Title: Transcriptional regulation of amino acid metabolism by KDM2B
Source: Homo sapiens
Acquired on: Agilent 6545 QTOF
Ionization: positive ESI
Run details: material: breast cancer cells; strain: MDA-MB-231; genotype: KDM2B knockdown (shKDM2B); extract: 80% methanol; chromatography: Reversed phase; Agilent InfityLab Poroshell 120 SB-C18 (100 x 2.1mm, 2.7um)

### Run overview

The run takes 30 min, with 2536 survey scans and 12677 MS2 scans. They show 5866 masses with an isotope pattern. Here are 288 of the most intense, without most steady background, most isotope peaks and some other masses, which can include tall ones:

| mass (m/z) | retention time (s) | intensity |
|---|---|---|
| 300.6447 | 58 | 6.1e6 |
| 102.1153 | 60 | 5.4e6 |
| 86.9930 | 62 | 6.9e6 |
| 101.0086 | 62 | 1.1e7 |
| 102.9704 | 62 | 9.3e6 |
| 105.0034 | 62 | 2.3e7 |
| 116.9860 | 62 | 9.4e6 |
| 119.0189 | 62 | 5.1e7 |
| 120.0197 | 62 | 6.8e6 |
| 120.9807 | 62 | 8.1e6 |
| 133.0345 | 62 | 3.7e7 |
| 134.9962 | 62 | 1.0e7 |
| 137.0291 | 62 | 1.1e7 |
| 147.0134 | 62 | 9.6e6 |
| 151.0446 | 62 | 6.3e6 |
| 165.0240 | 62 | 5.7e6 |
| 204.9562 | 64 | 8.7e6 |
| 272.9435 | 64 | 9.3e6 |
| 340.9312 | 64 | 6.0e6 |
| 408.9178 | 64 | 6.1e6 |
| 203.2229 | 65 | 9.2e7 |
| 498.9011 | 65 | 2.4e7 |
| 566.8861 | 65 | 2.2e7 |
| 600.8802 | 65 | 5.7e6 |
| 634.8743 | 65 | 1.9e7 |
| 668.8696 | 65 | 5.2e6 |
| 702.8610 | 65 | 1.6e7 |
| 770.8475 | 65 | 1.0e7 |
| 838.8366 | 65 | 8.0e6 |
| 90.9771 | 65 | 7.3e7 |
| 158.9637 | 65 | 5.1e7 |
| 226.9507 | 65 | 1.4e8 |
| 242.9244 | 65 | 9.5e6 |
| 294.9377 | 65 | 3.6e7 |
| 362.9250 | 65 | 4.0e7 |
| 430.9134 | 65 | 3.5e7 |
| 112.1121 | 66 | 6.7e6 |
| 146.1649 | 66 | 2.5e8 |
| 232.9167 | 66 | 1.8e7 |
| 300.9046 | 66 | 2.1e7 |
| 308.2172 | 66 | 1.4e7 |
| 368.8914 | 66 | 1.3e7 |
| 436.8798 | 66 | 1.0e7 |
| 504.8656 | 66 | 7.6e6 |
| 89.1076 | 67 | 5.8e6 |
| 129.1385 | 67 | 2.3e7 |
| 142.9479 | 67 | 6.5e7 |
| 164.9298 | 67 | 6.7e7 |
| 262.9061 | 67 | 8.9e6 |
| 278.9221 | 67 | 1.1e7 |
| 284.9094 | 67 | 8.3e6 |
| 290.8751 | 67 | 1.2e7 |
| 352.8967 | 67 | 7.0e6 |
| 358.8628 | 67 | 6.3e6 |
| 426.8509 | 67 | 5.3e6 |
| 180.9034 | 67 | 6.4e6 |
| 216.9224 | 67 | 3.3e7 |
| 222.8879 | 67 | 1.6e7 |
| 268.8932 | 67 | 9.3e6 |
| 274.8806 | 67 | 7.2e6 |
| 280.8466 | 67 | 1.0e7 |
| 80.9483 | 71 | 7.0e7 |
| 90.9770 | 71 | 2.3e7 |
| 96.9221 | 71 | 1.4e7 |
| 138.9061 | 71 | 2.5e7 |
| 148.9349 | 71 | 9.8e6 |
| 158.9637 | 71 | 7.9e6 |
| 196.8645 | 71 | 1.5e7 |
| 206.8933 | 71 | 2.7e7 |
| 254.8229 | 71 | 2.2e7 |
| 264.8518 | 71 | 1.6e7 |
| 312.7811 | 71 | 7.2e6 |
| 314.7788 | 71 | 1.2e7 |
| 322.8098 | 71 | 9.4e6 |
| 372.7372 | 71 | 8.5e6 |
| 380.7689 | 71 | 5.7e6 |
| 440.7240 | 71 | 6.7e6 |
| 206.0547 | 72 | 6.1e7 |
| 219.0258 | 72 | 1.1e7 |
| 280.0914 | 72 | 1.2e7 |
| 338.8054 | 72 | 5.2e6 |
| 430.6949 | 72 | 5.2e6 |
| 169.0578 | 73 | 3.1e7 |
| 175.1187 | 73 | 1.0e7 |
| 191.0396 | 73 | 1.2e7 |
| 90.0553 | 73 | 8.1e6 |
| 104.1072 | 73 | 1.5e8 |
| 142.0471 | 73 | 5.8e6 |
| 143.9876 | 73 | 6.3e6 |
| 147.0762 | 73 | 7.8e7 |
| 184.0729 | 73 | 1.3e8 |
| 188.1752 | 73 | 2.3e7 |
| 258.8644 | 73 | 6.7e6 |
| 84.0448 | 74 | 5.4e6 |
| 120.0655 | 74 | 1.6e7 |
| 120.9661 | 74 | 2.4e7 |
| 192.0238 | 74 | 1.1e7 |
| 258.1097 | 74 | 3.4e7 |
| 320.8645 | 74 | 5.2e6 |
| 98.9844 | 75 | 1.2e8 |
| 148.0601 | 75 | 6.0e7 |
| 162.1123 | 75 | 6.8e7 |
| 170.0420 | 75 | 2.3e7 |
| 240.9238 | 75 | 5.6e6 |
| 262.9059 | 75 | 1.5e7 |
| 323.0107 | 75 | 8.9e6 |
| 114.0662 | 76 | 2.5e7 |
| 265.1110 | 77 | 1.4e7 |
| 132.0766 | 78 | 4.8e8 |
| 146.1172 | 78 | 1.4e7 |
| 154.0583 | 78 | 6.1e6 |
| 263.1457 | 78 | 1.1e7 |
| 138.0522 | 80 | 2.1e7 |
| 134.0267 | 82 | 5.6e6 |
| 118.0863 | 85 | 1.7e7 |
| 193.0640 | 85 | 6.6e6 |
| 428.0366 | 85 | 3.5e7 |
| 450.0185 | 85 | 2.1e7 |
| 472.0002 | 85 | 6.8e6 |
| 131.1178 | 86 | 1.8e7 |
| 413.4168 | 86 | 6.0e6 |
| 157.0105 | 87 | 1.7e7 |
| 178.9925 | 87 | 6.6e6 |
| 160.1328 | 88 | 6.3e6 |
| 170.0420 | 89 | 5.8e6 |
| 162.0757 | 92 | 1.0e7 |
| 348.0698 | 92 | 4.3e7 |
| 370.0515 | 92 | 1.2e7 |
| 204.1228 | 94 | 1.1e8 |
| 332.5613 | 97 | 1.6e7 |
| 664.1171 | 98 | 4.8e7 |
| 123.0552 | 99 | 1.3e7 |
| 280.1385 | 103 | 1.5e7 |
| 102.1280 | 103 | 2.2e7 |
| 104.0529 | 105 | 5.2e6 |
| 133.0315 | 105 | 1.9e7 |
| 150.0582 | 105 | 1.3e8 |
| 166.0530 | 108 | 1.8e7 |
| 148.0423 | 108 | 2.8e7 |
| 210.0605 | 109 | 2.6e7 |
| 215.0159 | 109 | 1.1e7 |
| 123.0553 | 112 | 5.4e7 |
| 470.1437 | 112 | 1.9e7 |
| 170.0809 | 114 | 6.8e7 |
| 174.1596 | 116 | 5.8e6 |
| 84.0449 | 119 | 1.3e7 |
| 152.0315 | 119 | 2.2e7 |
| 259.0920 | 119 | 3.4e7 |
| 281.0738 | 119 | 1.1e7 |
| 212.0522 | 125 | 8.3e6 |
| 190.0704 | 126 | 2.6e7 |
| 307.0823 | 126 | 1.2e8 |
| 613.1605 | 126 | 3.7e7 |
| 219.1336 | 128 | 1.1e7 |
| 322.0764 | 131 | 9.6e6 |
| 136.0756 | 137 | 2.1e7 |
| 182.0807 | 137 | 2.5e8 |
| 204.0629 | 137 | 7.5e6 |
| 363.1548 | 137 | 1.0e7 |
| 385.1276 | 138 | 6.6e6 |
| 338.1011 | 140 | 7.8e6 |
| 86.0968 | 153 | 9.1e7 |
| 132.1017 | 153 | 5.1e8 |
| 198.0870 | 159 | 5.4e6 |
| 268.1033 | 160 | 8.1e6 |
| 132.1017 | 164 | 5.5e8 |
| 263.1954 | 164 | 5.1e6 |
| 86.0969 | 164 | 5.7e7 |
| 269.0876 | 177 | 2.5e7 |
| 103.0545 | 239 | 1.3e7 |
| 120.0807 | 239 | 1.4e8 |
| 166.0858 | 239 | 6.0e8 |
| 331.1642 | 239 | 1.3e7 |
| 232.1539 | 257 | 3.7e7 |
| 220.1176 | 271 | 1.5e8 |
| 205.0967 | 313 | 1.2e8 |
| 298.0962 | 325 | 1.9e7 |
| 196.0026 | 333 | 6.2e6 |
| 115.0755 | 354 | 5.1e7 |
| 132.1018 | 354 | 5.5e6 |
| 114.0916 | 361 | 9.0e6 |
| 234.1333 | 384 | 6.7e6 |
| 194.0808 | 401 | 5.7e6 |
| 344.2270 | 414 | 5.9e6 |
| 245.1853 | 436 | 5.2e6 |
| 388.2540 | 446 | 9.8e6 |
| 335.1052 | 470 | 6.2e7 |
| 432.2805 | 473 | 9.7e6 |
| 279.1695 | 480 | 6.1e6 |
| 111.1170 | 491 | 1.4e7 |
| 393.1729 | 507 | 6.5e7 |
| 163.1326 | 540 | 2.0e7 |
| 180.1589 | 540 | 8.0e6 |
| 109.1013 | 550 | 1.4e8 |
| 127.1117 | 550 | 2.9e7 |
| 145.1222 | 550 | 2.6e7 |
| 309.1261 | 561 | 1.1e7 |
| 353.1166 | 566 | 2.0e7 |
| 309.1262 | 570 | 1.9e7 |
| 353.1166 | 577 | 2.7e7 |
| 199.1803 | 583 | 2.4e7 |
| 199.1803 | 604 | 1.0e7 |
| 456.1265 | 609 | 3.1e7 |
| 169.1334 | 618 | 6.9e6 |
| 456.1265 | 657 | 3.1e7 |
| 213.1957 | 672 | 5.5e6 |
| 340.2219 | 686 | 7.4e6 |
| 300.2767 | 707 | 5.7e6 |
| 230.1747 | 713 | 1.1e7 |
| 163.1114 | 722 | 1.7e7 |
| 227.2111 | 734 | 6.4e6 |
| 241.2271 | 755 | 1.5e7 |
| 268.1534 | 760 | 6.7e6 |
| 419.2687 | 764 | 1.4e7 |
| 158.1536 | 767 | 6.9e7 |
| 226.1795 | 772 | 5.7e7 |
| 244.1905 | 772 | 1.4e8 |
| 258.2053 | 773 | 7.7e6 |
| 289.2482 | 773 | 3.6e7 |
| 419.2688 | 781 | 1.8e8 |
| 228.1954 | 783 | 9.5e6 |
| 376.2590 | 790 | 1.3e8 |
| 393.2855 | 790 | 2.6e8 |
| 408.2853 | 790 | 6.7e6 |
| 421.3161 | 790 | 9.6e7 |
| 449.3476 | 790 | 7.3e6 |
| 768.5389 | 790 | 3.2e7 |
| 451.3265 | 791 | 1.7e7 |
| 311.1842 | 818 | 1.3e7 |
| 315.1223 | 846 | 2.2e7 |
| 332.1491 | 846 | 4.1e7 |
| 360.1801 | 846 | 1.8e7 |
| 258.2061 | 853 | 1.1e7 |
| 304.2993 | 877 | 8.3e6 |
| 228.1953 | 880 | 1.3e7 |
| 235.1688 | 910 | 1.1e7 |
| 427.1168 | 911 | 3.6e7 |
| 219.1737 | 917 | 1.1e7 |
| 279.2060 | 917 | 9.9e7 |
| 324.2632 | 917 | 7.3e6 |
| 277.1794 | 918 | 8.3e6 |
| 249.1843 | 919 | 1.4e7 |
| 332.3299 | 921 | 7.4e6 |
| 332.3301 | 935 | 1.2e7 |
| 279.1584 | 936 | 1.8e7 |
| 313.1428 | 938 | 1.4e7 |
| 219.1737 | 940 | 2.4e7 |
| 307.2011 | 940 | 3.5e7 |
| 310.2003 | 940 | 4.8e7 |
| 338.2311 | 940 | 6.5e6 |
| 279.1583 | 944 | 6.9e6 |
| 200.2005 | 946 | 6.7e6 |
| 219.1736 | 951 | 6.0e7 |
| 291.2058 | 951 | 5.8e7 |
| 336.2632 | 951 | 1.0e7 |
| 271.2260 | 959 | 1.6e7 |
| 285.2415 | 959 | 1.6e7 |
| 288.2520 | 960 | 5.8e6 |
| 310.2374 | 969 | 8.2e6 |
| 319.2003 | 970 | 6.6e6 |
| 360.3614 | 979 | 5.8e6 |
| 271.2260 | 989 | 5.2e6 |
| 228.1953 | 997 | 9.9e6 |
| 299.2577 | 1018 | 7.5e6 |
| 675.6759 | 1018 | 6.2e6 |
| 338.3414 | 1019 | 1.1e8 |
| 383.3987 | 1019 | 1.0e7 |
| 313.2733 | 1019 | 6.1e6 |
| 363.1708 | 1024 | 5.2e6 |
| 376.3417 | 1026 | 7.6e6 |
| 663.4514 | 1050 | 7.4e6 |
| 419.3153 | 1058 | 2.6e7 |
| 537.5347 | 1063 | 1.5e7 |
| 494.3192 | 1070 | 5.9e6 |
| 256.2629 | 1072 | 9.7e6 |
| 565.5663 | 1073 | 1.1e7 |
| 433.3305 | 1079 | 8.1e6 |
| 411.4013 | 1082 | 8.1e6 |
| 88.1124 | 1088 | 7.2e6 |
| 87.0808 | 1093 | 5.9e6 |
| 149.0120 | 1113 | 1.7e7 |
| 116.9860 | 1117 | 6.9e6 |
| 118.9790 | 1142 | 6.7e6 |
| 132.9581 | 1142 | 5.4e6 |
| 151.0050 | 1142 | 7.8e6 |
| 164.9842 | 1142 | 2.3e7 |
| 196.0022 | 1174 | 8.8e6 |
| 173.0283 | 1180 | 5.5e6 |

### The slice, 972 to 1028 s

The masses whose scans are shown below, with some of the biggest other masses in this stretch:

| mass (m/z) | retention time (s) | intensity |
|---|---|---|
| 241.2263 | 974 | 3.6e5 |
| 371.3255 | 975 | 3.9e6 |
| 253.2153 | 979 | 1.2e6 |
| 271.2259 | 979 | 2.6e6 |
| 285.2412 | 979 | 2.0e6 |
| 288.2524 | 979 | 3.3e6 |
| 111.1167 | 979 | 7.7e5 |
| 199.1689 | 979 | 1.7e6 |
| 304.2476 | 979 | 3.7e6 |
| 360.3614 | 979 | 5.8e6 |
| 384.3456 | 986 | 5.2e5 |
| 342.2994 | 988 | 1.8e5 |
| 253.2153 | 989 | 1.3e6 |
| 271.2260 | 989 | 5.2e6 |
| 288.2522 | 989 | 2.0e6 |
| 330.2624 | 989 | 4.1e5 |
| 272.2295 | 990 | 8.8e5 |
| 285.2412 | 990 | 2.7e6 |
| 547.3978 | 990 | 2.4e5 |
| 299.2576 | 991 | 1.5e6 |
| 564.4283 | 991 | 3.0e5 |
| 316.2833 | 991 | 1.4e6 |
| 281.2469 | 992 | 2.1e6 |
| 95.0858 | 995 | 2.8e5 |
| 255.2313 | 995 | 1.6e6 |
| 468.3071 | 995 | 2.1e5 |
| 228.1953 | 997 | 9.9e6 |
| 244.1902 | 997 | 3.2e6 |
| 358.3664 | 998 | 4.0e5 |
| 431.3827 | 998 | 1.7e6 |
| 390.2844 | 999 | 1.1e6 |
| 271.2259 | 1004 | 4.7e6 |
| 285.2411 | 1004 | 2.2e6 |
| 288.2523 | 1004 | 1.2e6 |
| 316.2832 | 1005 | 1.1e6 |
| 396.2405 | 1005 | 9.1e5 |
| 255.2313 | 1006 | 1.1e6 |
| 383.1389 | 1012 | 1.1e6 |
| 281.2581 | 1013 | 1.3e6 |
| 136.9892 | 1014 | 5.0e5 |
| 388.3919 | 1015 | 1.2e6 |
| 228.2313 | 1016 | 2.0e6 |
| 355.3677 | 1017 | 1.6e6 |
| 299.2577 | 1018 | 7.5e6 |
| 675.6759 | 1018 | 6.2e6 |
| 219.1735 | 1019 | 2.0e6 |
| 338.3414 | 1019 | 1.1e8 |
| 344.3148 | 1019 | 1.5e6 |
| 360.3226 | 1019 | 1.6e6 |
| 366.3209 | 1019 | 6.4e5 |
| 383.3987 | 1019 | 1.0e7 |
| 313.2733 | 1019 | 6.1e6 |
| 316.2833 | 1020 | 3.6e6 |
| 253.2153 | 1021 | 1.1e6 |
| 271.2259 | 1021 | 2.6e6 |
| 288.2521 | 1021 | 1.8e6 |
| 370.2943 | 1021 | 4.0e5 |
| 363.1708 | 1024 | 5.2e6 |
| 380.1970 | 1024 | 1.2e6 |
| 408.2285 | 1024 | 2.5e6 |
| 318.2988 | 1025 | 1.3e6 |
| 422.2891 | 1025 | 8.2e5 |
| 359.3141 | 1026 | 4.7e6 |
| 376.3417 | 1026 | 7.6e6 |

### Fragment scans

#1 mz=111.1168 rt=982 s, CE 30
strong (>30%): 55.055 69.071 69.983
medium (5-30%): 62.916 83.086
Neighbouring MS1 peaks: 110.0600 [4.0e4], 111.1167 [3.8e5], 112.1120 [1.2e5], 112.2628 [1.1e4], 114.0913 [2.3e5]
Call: Ion formula probably C8H15+.
Annotated peaks: m/z 55.055 C4H7+ (C4H8 lost) | m/z 69.071 C5H9+ (C3H6 lost) | m/z 83.086 C6H11+ (C2H4 lost)
Candidates for C8H16O [M+H-H2O]+, with the chance of each: 1-Octen-3-ol, C=CC(O)CCCCC, p=12% | something else, p=88%

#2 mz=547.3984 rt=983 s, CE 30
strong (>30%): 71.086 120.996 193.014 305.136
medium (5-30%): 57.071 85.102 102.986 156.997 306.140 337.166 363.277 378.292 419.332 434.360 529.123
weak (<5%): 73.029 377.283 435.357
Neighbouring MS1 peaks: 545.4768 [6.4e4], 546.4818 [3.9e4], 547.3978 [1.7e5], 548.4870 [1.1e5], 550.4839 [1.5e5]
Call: Ion formula C33H55O6+; adduct and structure open.

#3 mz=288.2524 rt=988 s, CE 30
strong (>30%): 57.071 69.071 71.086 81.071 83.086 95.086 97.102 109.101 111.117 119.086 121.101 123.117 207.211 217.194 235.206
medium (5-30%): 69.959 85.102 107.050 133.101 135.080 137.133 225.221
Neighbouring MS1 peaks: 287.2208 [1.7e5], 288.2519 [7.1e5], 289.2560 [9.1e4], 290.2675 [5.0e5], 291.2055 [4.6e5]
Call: Ion C16H34NO3+, likely [M+NH4]+ of C16H30O3; structure open.
Annotated peaks: m/z 57.071 C4H9+ | m/z 69.071 C5H9+ | m/z 71.086 C5H11+ | m/z 81.071 C6H9+ | m/z 83.086 C6H11+ | m/z 85.102 C6H13+ | m/z 95.086 C7H11+ | m/z 97.102 C7H13+ | m/z 107.050 C7H7O+ | m/z 109.101 C8H13+ | m/z 111.117 C8H15+ | m/z 119.086 C9H11+ | m/z 121.101 C9H13+ | m/z 123.117 C9H15+ | m/z 133.101 C10H13+ | m/z 135.080 C9H11O+ | m/z 137.133 C10H17+ | m/z 207.211 C15H27+ | m/z 225.221 C15H29O+ (CH5NO2 lost) | m/z 235.206 C16H27O+ (2 H2O + NH3 lost)

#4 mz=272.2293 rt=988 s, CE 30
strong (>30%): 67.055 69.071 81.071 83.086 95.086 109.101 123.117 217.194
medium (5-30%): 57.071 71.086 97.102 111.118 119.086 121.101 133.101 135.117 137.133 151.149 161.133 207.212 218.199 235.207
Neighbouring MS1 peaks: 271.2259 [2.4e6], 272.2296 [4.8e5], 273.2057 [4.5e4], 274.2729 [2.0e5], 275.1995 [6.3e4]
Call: Ion formula C16H31O3+; adduct and structure open. What was isolated is the M+1 isotope of that ion.

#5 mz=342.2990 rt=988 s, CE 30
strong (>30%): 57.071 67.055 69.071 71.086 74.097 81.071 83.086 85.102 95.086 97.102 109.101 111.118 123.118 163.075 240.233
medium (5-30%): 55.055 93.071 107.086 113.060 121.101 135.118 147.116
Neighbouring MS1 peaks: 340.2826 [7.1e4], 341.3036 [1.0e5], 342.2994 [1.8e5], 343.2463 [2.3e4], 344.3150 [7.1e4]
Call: Ion formula C20H40NO3+; adduct and structure open.
Annotated peaks: m/z 55.055 C4H7+ | m/z 57.071 C4H9+ | m/z 67.055 C5H7+ | m/z 69.071 C5H9+ | m/z 71.086 C5H11+ | m/z 81.071 C6H9+ | m/z 83.086 C6H11+ | m/z 85.102 C6H13+ | m/z 93.071 C7H9+ | m/z 95.086 C7H11+ | m/z 97.102 C7H13+ | m/z 107.086 C8H11+ | m/z 109.101 C8H13+ | m/z 111.118 C8H15+ | m/z 113.060 C6H9O2+ | m/z 121.101 C9H13+ | m/z 123.118 C9H15+ | m/z 135.118 C10H15+ | m/z 240.233 C15H30NO+

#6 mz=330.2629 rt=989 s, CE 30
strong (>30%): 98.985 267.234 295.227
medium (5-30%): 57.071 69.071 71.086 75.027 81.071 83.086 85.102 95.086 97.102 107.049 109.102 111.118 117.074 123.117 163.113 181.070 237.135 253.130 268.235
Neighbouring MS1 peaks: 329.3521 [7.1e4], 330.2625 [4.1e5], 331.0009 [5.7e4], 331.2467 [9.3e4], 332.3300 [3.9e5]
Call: Ion C18H36NO4+, likely [M+NH4]+ of C18H32O4; structure open.
Annotated peaks: m/z 57.071 C4H9+ | m/z 69.071 C5H9+ | m/z 71.086 C5H11+ | m/z 81.071 C6H9+ | m/z 83.086 C6H11+ | m/z 85.102 C6H13+ | m/z 95.086 C7H11+ | m/z 97.102 C7H13+ | m/z 107.049 C7H7O+ | m/z 109.102 C8H13+ | m/z 111.118 C8H15+ | m/z 123.117 C9H15+ | m/z 163.113 C11H15O+ | m/z 267.234 C17H31O2+ (CH5NO2 lost) | m/z 295.227 C18H31O3+ (H2O + NH3 lost)

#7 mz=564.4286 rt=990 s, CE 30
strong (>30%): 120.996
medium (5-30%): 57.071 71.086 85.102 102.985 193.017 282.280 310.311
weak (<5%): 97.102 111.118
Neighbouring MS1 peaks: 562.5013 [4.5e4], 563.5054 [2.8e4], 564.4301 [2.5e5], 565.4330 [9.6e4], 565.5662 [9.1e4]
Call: Ion C30H62NO6S+, likely [M+NH4]+ of C30H58O6S; structure open.
Annotated peaks: m/z 57.071 C4H9+ | m/z 71.086 C5H11+ | m/z 85.102 C6H13+ | m/z 102.985 C3H3O2S+ | m/z 111.118 C8H15+ | m/z 120.996 C3H5O3S+ | m/z 193.017 C6H9O5S+ | m/z 282.280 C18H36NO+ | m/z 310.311 C20H40NO+
Candidates for C30H58O6S [M+NH4]+, with the chance of each: Propanoic acid, 3,3'-sulfonylbis-, didodecyl ester, CCCCCCCCCCCCOC(=O)CCS(=O)(=O)CCC(=O)OCCCCCCCCCCCC, p=15% | CCCCCCCCCCC(C)OC(=O)CCS(=O)(=O)CCC(=O)OC(C)CCCCCCCCCC (in silico), p=3% | something else, p=82%

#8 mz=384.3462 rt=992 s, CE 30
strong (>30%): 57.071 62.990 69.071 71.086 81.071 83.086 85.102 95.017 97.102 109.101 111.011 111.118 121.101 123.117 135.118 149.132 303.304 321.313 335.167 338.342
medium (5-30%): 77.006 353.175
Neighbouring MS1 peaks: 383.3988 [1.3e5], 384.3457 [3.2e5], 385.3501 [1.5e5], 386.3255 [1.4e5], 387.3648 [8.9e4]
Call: Ion C23H46NO3+, likely [M+H]+ of C23H45NO3; structure open.
Annotated peaks: m/z 57.071 C4H9+ | m/z 69.071 C5H9+ | m/z 71.086 C5H11+ | m/z 81.071 C6H9+ | m/z 83.086 C6H11+ | m/z 85.102 C6H13+ | m/z 97.102 C7H13+ | m/z 109.101 C8H13+ | m/z 111.118 C8H15+ | m/z 121.101 C9H13+ | m/z 123.117 C9H15+ | m/z 135.118 C10H15+ | m/z 149.132 C11H17+ | m/z 338.342 C22H44NO+ (CH2O2 lost)
Candidates for C23H45NO3 [M+H]+, with the chance of each: 23-amino-23-oxotricosanoic acid, NC(=O)CCCCCCCCCCCCCCCCCCCCCC(=O)O, p=13% | something else, p=87%

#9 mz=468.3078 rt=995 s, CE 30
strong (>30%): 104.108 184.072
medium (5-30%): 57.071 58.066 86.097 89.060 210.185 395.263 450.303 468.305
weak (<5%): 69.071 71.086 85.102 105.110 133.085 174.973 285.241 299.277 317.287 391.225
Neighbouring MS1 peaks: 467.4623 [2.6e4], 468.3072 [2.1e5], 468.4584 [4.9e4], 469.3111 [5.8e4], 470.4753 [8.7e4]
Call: Ion formula C22H47NO7P+; adduct and structure open.

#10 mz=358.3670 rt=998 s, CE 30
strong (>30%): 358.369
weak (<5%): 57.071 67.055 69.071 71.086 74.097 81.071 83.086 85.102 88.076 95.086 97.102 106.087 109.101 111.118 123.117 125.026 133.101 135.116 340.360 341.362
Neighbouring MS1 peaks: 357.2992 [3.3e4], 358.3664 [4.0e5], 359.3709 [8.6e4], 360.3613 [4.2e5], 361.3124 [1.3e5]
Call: Ion formula C22H48NO2+; adduct and structure open.
Annotated peaks: m/z 57.071 C4H9+ | m/z 67.055 C5H7+ | m/z 69.071 C5H9+ | m/z 71.086 C5H11+ | m/z 81.071 C6H9+ | m/z 83.086 C6H11+ | m/z 85.102 C6H13+ | m/z 95.086 C7H11+ | m/z 97.102 C7H13+ | m/z 109.101 C8H13+ | m/z 111.118 C8H15+ | m/z 123.117 C9H15+ | m/z 340.360 C22H46NO+ (H2O lost) | m/z 358.369 C22H48NO2+ precursor

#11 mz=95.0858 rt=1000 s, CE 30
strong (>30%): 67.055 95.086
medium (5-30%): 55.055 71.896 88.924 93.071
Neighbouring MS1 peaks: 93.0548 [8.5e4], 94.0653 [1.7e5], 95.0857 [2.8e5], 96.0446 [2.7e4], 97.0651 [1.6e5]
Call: Losses from the precursor: C2H4 to 67.055. Fragments with one fitting formula: 93.071 C7H9+.

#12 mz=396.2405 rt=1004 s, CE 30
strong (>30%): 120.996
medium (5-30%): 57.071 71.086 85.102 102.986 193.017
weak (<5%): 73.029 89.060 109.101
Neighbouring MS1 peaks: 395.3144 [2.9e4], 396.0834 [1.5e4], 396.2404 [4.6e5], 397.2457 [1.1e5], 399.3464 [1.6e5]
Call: Ion C18H38NO6S+, likely [M+NH4]+ of C18H34O6S; structure open. Likely class: Carboxylic acids and derivatives.
Annotated peaks: m/z 57.071 C4H9+ | m/z 71.086 C5H11+ | m/z 73.029 C3H5O2+ | m/z 85.102 C6H13+ | m/z 102.986 C3H3O2S+ | m/z 120.996 C3H5O3S+ | m/z 193.017 C6H9O5S+
Candidates for C18H34O6S [M+NH4]+, with the chance of each: CCCCCCCCCCCCOC(=O)CCS(=O)(=O)CCC(=O)O (in silico), p=17% | something else, p=83%

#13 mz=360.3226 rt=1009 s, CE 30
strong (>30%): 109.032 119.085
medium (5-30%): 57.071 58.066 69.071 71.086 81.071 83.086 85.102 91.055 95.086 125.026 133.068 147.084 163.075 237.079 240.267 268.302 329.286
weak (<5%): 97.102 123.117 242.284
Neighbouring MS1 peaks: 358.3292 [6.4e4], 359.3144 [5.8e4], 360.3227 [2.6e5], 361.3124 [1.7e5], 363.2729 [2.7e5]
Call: Tentatively the lipid FA 22:1 amide (C22H43NO, [M+Na]+). This ion alone may not settle the call.
Annotated peaks: m/z 57.071 C4H9+ | m/z 58.066 C3H8N+ | m/z 69.071 C5H9+ | m/z 71.086 C5H11+ | m/z 81.071 C6H9+ | m/z 83.086 C6H11+ | m/z 85.102 C6H13+ | m/z 91.055 C7H7+ | m/z 95.086 C7H11+ | m/z 97.102 C7H13+ | m/z 119.085 C9H11+ | m/z 123.117 C9H15+

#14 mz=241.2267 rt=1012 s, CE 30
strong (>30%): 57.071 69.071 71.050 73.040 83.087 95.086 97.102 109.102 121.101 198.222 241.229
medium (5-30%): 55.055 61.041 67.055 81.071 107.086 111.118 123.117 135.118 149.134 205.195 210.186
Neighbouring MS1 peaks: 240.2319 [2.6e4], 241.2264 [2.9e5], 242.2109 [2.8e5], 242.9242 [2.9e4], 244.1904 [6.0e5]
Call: Ion formula probably C14H29N2O+.
Annotated peaks: m/z 55.055 C4H7+ | m/z 57.071 C4H9+ | m/z 67.055 C5H7+ | m/z 69.071 C5H9+ | m/z 71.050 C4H7O+ | m/z 73.040 C2H5N2O+ | m/z 81.071 C6H9+ | m/z 83.087 C6H11+ | m/z 95.086 C7H11+ | m/z 97.102 C7H13+ | m/z 107.086 C8H11+ | m/z 109.102 C8H13+ | m/z 111.118 C8H15+ | m/z 121.101 C9H13+ | m/z 123.117 C9H15+ | m/z 149.134 C11H17+ | m/z 198.222 C13H28N+ (HNCO lost) | m/z 210.186 C13H24NO+ (CH5N lost) | m/z 241.229 C14H29N2O+ precursor

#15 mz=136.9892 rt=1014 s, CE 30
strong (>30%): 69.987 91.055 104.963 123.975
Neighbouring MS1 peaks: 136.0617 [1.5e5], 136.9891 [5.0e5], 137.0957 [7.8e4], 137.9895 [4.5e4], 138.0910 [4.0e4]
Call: Likely inorganic or metal-containing ion.

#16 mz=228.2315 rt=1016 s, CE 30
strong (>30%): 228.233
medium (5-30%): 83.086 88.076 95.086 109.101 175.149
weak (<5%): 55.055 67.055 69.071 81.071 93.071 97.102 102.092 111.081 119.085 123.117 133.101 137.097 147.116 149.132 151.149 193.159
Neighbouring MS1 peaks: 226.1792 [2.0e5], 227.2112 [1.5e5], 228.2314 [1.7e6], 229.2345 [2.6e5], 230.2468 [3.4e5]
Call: Ion C14H30NO+, likely [M+H]+ of C14H29NO; structure open.
Annotated peaks: m/z 55.055 C4H7+ | m/z 67.055 C5H7+ | m/z 69.071 C5H9+ | m/z 81.071 C6H9+ | m/z 83.086 C6H11+ | m/z 88.076 C4H10NO+ | m/z 93.071 C7H9+ | m/z 95.086 C7H11+ | m/z 97.102 C7H13+ | m/z 102.092 C5H12NO+ | m/z 109.101 C8H13+ | m/z 111.081 C7H11O+ | m/z 123.117 C9H15+ | m/z 151.149 C11H19+ | m/z 228.233 C14H30NO+ precursor
Candidates for C14H29NO [M+H]+, with the chance of each: 2-aminotetradec-3-en-1-ol, CCCCCCCCCCC=CC(N)CO, p=27% | something else, p=73%

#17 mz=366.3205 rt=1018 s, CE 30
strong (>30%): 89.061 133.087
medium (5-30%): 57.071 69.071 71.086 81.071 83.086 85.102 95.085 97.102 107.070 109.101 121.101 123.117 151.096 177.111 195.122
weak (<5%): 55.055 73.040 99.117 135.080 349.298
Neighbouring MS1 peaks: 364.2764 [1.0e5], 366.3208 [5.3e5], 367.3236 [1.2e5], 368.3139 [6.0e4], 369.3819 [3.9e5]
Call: Ion C19H44NO5+, likely [M+NH4]+ of C19H40O5; structure open.
Annotated peaks: m/z 57.071 C4H9+ | m/z 69.071 C5H9+ | m/z 71.086 C5H11+ | m/z 81.071 C6H9+ | m/z 83.086 C6H11+ | m/z 85.102 C6H13+ | m/z 95.085 C7H11+ | m/z 97.102 C7H13+ | m/z 99.117 C7H15+ | m/z 107.070 C4H11O3+ | m/z 109.101 C8H13+ | m/z 121.101 C9H13+ | m/z 123.117 C9H15+ | m/z 151.096 C6H15O4+
Candidates for C19H40O5 [M+NH4]+, with the chance of each: 2-[2-[2-(2-undecoxyethoxy)ethoxy]ethoxy]ethanol, CCCCCCCCCCCOCCOCCOCCOCCO, p=50% | 2-[2-[2-[2-(9-methyldecoxy)ethoxy]ethoxy]ethoxy]ethanol, CC(C)CCCCCCCCOCCOCCOCCOCCO, p=4% | something else, p=46%

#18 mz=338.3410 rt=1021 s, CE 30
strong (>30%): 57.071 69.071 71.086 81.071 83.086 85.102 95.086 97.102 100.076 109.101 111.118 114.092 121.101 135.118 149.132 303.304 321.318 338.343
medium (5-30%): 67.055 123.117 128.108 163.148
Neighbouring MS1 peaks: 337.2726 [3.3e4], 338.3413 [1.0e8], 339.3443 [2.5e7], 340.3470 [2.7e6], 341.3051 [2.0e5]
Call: Comes out with scan 13, and together they fit one molecule, C22H43NO, as [M+Na]+ there and [M+H]+ here. The ion is then C22H44NO+.
Annotated peaks: m/z 57.071 C4H9+ | m/z 67.055 C5H7+ | m/z 69.071 C5H9+ | m/z 71.086 C5H11+ | m/z 81.071 C6H9+ | m/z 83.086 C6H11+ | m/z 85.102 C6H13+ | m/z 95.086 C7H11+ | m/z 97.102 C7H13+ | m/z 100.076 C5H10NO+ | m/z 109.101 C8H13+ | m/z 111.118 C8H15+ | m/z 114.092 C6H12NO+ | m/z 121.101 C9H13+ | m/z 123.117 C9H15+ | m/z 128.108 C7H14NO+ | m/z 135.118 C10H15+ | m/z 163.148 C12H19+ | m/z 338.343 C22H44NO+ precursor

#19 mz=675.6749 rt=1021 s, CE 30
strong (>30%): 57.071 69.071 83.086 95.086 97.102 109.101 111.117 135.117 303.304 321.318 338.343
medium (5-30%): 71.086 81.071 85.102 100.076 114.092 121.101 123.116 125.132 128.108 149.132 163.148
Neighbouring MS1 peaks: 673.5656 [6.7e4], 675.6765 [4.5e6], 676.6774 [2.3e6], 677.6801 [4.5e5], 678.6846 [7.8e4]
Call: Appears at about the same time as scan 13, and the two masses fit one molecule, C22H43NO, as [M+Na]+ there and [2M+H]+ here. The ion is then C44H87N2O2+.
Annotated peaks: m/z 57.071 C4H9+ | m/z 69.071 C5H9+ | m/z 71.086 C5H11+ | m/z 81.071 C6H9+ | m/z 83.086 C6H11+ | m/z 85.102 C6H13+ | m/z 95.086 C7H11+ | m/z 97.102 C7H13+ | m/z 100.076 C5H10NO+ | m/z 109.101 C8H13+ | m/z 111.117 C8H15+ | m/z 114.092 C6H12NO+ | m/z 121.101 C9H13+ | m/z 123.116 C9H15+ | m/z 125.132 C9H17+ | m/z 128.108 C7H14NO+ | m/z 135.117 C10H15+ | m/z 163.148 C12H19+ | m/z 321.318 C22H41O+ | m/z 338.343 C22H44NO+

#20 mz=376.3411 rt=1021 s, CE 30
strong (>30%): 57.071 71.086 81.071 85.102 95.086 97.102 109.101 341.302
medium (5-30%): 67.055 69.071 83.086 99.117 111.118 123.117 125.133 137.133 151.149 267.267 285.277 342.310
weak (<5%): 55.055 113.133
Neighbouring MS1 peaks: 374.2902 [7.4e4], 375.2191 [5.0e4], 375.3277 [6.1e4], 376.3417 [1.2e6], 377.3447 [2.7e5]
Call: MG 18:0, C21H42O4, [M+NH4]+ (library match). Class: monoacylglycerol.
Annotated peaks: m/z 71.086 C5H11+ | m/z 81.071 C6H9+ | m/z 83.086 C6H11+ | m/z 85.102 C6H13+ | m/z 95.086 C7H11+ | m/z 97.102 C7H13+ | m/z 99.117 C7H15+ | m/z 109.101 C8H13+ | m/z 111.118 C8H15+ | m/z 113.133 C8H17+ | m/z 123.117 C9H15+ | m/z 125.133 C9H17+ | m/z 137.133 C10H17+ | m/z 151.149 C11H19+

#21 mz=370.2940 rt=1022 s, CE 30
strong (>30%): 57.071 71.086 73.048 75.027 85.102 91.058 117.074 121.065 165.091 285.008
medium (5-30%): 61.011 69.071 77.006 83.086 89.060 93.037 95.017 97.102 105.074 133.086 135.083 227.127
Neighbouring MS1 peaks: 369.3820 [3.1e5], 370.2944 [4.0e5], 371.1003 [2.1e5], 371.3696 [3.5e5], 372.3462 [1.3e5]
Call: Ion formula C21H40NO4+; adduct and structure open.
Annotated peaks: m/z 57.071 C4H9+ | m/z 69.071 C5H9+ | m/z 71.086 C5H11+ | m/z 83.086 C6H11+ | m/z 85.102 C6H13+ | m/z 97.102 C7H13+ | m/z 121.065 C8H9O+ | m/z 165.091 C10H13O2+

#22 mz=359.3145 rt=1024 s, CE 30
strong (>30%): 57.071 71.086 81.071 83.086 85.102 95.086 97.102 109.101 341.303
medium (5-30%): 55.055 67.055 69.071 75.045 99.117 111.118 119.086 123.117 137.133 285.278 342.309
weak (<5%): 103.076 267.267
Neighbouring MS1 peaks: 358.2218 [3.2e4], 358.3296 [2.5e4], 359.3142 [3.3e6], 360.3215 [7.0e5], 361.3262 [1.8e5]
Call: Comes out with scan 20, and the two masses fit one molecule, C21H42O4, as [M+NH4]+ there and [M+H]+ here. [M+H]+ of MG 18:0, C21H42O4; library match, given at the level the spectrum supports.
Annotated peaks: m/z 55.055 C4H7+ | m/z 57.071 C4H9+ | m/z 67.055 C5H7+ | m/z 69.071 C5H9+ | m/z 71.086 C5H11+ | m/z 75.045 C3H7O2+ | m/z 81.071 C6H9+ | m/z 83.086 C6H11+ | m/z 85.102 C6H13+ | m/z 95.086 C7H11+ | m/z 97.102 C7H13+ | m/z 99.117 C7H15+ | m/z 103.076 C5H11O2+ | m/z 109.101 C8H13+ | m/z 111.118 C8H15+ | m/z 123.117 C9H15+ | m/z 137.133 C10H17+

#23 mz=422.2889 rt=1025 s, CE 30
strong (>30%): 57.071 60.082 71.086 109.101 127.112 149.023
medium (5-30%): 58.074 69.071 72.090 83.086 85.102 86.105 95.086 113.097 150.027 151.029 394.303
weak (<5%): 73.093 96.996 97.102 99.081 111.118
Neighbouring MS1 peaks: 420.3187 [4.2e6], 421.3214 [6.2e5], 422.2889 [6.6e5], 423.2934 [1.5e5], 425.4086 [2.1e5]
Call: Ion formula C24H40NO5+; adduct and structure open.
Annotated peaks: m/z 57.071 C4H9+ | m/z 69.071 C5H9+ | m/z 71.086 C5H11+ | m/z 83.086 C6H11+ | m/z 85.102 C6H13+ | m/z 95.086 C7H11+ | m/z 109.101 C8H13+ | m/z 113.097 C7H13O+ | m/z 127.112 C8H15O+ | m/z 149.023 C8H5O3+

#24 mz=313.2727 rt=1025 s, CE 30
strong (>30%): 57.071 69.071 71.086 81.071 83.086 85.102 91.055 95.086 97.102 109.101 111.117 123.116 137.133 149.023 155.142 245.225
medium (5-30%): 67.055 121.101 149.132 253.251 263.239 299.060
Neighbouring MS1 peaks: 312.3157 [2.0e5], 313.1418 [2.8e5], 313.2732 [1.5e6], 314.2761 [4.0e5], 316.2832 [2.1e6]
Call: Ion formula C19H37O3+; adduct and structure open. Likely class: Fatty Acyls.
Annotated peaks: m/z 57.071 C4H9+ | m/z 67.055 C5H7+ | m/z 69.071 C5H9+ | m/z 71.086 C5H11+ | m/z 81.071 C6H9+ | m/z 83.086 C6H11+ | m/z 85.102 C6H13+ | m/z 91.055 C7H7+ | m/z 95.086 C7H11+ | m/z 97.102 C7H13+ | m/z 109.101 C8H13+ | m/z 111.117 C8H15+ | m/z 121.101 C9H13+ | m/z 123.116 C9H15+ | m/z 137.133 C10H17+ | m/z 263.239 C18H31O+
Candidates for C19H36O3 [M+H]+, with the chance of each: CCCCCCCCC1OC1CCCCCCCC(=O)OC, p=11% | something else, p=89%

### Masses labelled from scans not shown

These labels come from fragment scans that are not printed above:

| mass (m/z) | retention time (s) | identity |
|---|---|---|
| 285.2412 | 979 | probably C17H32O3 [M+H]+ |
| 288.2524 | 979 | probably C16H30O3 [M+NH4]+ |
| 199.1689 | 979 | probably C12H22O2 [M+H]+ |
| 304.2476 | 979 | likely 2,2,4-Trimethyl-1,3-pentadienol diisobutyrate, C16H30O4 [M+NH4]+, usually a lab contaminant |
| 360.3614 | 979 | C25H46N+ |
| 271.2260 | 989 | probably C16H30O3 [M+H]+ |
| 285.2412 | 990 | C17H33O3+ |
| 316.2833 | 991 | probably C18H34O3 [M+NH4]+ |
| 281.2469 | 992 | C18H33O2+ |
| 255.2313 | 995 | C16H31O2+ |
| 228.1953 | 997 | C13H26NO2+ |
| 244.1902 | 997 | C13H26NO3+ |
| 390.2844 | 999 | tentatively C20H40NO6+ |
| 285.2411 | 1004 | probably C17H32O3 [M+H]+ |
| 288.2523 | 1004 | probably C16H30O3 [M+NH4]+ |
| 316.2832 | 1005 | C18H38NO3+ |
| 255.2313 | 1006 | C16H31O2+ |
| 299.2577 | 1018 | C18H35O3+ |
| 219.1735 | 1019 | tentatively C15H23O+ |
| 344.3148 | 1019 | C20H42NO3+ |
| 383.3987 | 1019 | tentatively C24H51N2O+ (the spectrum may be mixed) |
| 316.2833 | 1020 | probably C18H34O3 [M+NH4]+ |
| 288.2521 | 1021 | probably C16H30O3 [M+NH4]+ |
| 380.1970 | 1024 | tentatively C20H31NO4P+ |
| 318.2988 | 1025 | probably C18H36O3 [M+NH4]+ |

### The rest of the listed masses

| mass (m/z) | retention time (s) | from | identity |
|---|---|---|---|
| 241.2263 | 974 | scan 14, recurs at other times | tentatively C14H29N2O+ (perhaps background, or a peak's tail) |
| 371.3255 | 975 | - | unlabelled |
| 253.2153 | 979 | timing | probably [M+H-H2O]+ of the molecule that gives 288.2524 (C16H30O3) |
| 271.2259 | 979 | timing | probably [M+H]+ of the molecule that gives 288.2524 (C16H30O3) |
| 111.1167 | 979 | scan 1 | tentatively C8H15+ |
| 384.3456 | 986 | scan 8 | probably C23H45NO3 [M+H]+ |
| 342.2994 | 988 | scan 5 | C20H40NO3+ |
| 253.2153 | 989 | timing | probably [M+H-H2O]+ of the molecule that gives 271.2260 (C16H30O3) |
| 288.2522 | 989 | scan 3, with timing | probably [M+NH4]+ of the molecule that gives 271.2260 (C16H30O3) |
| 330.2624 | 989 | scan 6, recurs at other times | probably C18H32O4 [M+NH4]+ (perhaps background, or a peak's tail) |
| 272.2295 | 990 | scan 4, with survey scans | probably an isotope peak of 271.2260 |
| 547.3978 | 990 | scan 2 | probably C33H55O6+ |
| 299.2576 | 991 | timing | probably [M+H]+ of the molecule that gives 316.2833 (C18H34O3) |
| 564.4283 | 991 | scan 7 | probably C30H58O6S [M+NH4]+ |
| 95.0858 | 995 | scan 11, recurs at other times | unlabelled (perhaps background, or a peak's tail) |
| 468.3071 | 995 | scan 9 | probably C22H47NO7P+ |
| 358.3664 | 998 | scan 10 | C22H48NO2+ |
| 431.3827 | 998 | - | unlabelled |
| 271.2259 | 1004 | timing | probably [M+H]+ of the molecule that gives 288.2523 (C16H30O3) |
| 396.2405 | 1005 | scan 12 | probably C18H34O6S [M+NH4]+ |
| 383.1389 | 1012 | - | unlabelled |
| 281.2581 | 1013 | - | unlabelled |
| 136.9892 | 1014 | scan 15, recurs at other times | probably an inorganic or metal-containing ion (perhaps background, or a peak's tail) |
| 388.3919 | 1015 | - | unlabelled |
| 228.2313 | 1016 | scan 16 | probably C14H29NO [M+H]+ |
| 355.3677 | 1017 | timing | probably [M+NH4]+ of the molecule that gives 360.3226 (tentatively FA 22:1 amide), usually a lab contaminant |
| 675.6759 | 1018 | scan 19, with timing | probably [2M+H]+ of the molecule that gives 360.3226 (tentatively FA 22:1 amide), usually a lab contaminant |
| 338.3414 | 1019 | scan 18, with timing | probably [M+H]+ of the molecule that gives 360.3226 (tentatively FA 22:1 amide), usually a lab contaminant |
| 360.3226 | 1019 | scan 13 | tentatively FA 22:1 amide, C22H43NO [M+Na]+, usually a lab contaminant |
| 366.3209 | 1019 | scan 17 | probably C19H40O5 [M+NH4]+ |
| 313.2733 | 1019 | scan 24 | C19H37O3+ |
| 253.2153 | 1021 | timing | probably [M+H-H2O]+ of the molecule that gives 288.2521 (C16H30O3) |
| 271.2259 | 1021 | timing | probably [M+H]+ of the molecule that gives 288.2521 (C16H30O3) |
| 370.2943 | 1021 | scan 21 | C21H40NO4+ |
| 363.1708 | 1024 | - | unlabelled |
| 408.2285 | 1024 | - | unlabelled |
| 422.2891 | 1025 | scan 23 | C24H40NO5+ |
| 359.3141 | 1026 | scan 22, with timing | probably [M+H]+ of the molecule that gives 376.3417 (putatively MG 18:0) |
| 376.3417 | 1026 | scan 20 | putatively MG 18:0, C21H42O4 [M+NH4]+ |

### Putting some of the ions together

- At 979 s, 3 masses probably come from one molecule, C16H30O3: 288.2524 [M+NH4]+, 271.2259 [M+H]+ and 253.2153 [M+H-H2O]+.
- At 989 s, 3 masses probably come from one molecule, C16H30O3: 271.2260 [M+H]+, 288.2522 [M+NH4]+ and 253.2153 [M+H-H2O]+.
- At 991 s, 2 masses probably come from one molecule, C18H34O3: 316.2833 [M+NH4]+ and 299.2576 [M+H]+.
- At 1004 s, 2 masses probably come from one molecule, C16H30O3: 288.2523 [M+NH4]+ and 271.2259 [M+H]+.
- At 1019 s, 4 masses probably come from one molecule, tentatively FA 22:1 amide (C22H43NO), usually a lab contaminant: 360.3226 [M+Na]+, 338.3414 [M+H]+, 355.3677 [M+NH4]+ and 675.6759 [2M+H]+.
- At 1021 s, 3 masses probably come from one molecule, C16H30O3: 288.2521 [M+NH4]+, 271.2259 [M+H]+ and 253.2153 [M+H-H2O]+.
- At 1026 s, 2 masses probably come from one molecule, putatively MG 18:0 (C21H42O4): 376.3417 [M+NH4]+ and 359.3141 [M+H]+.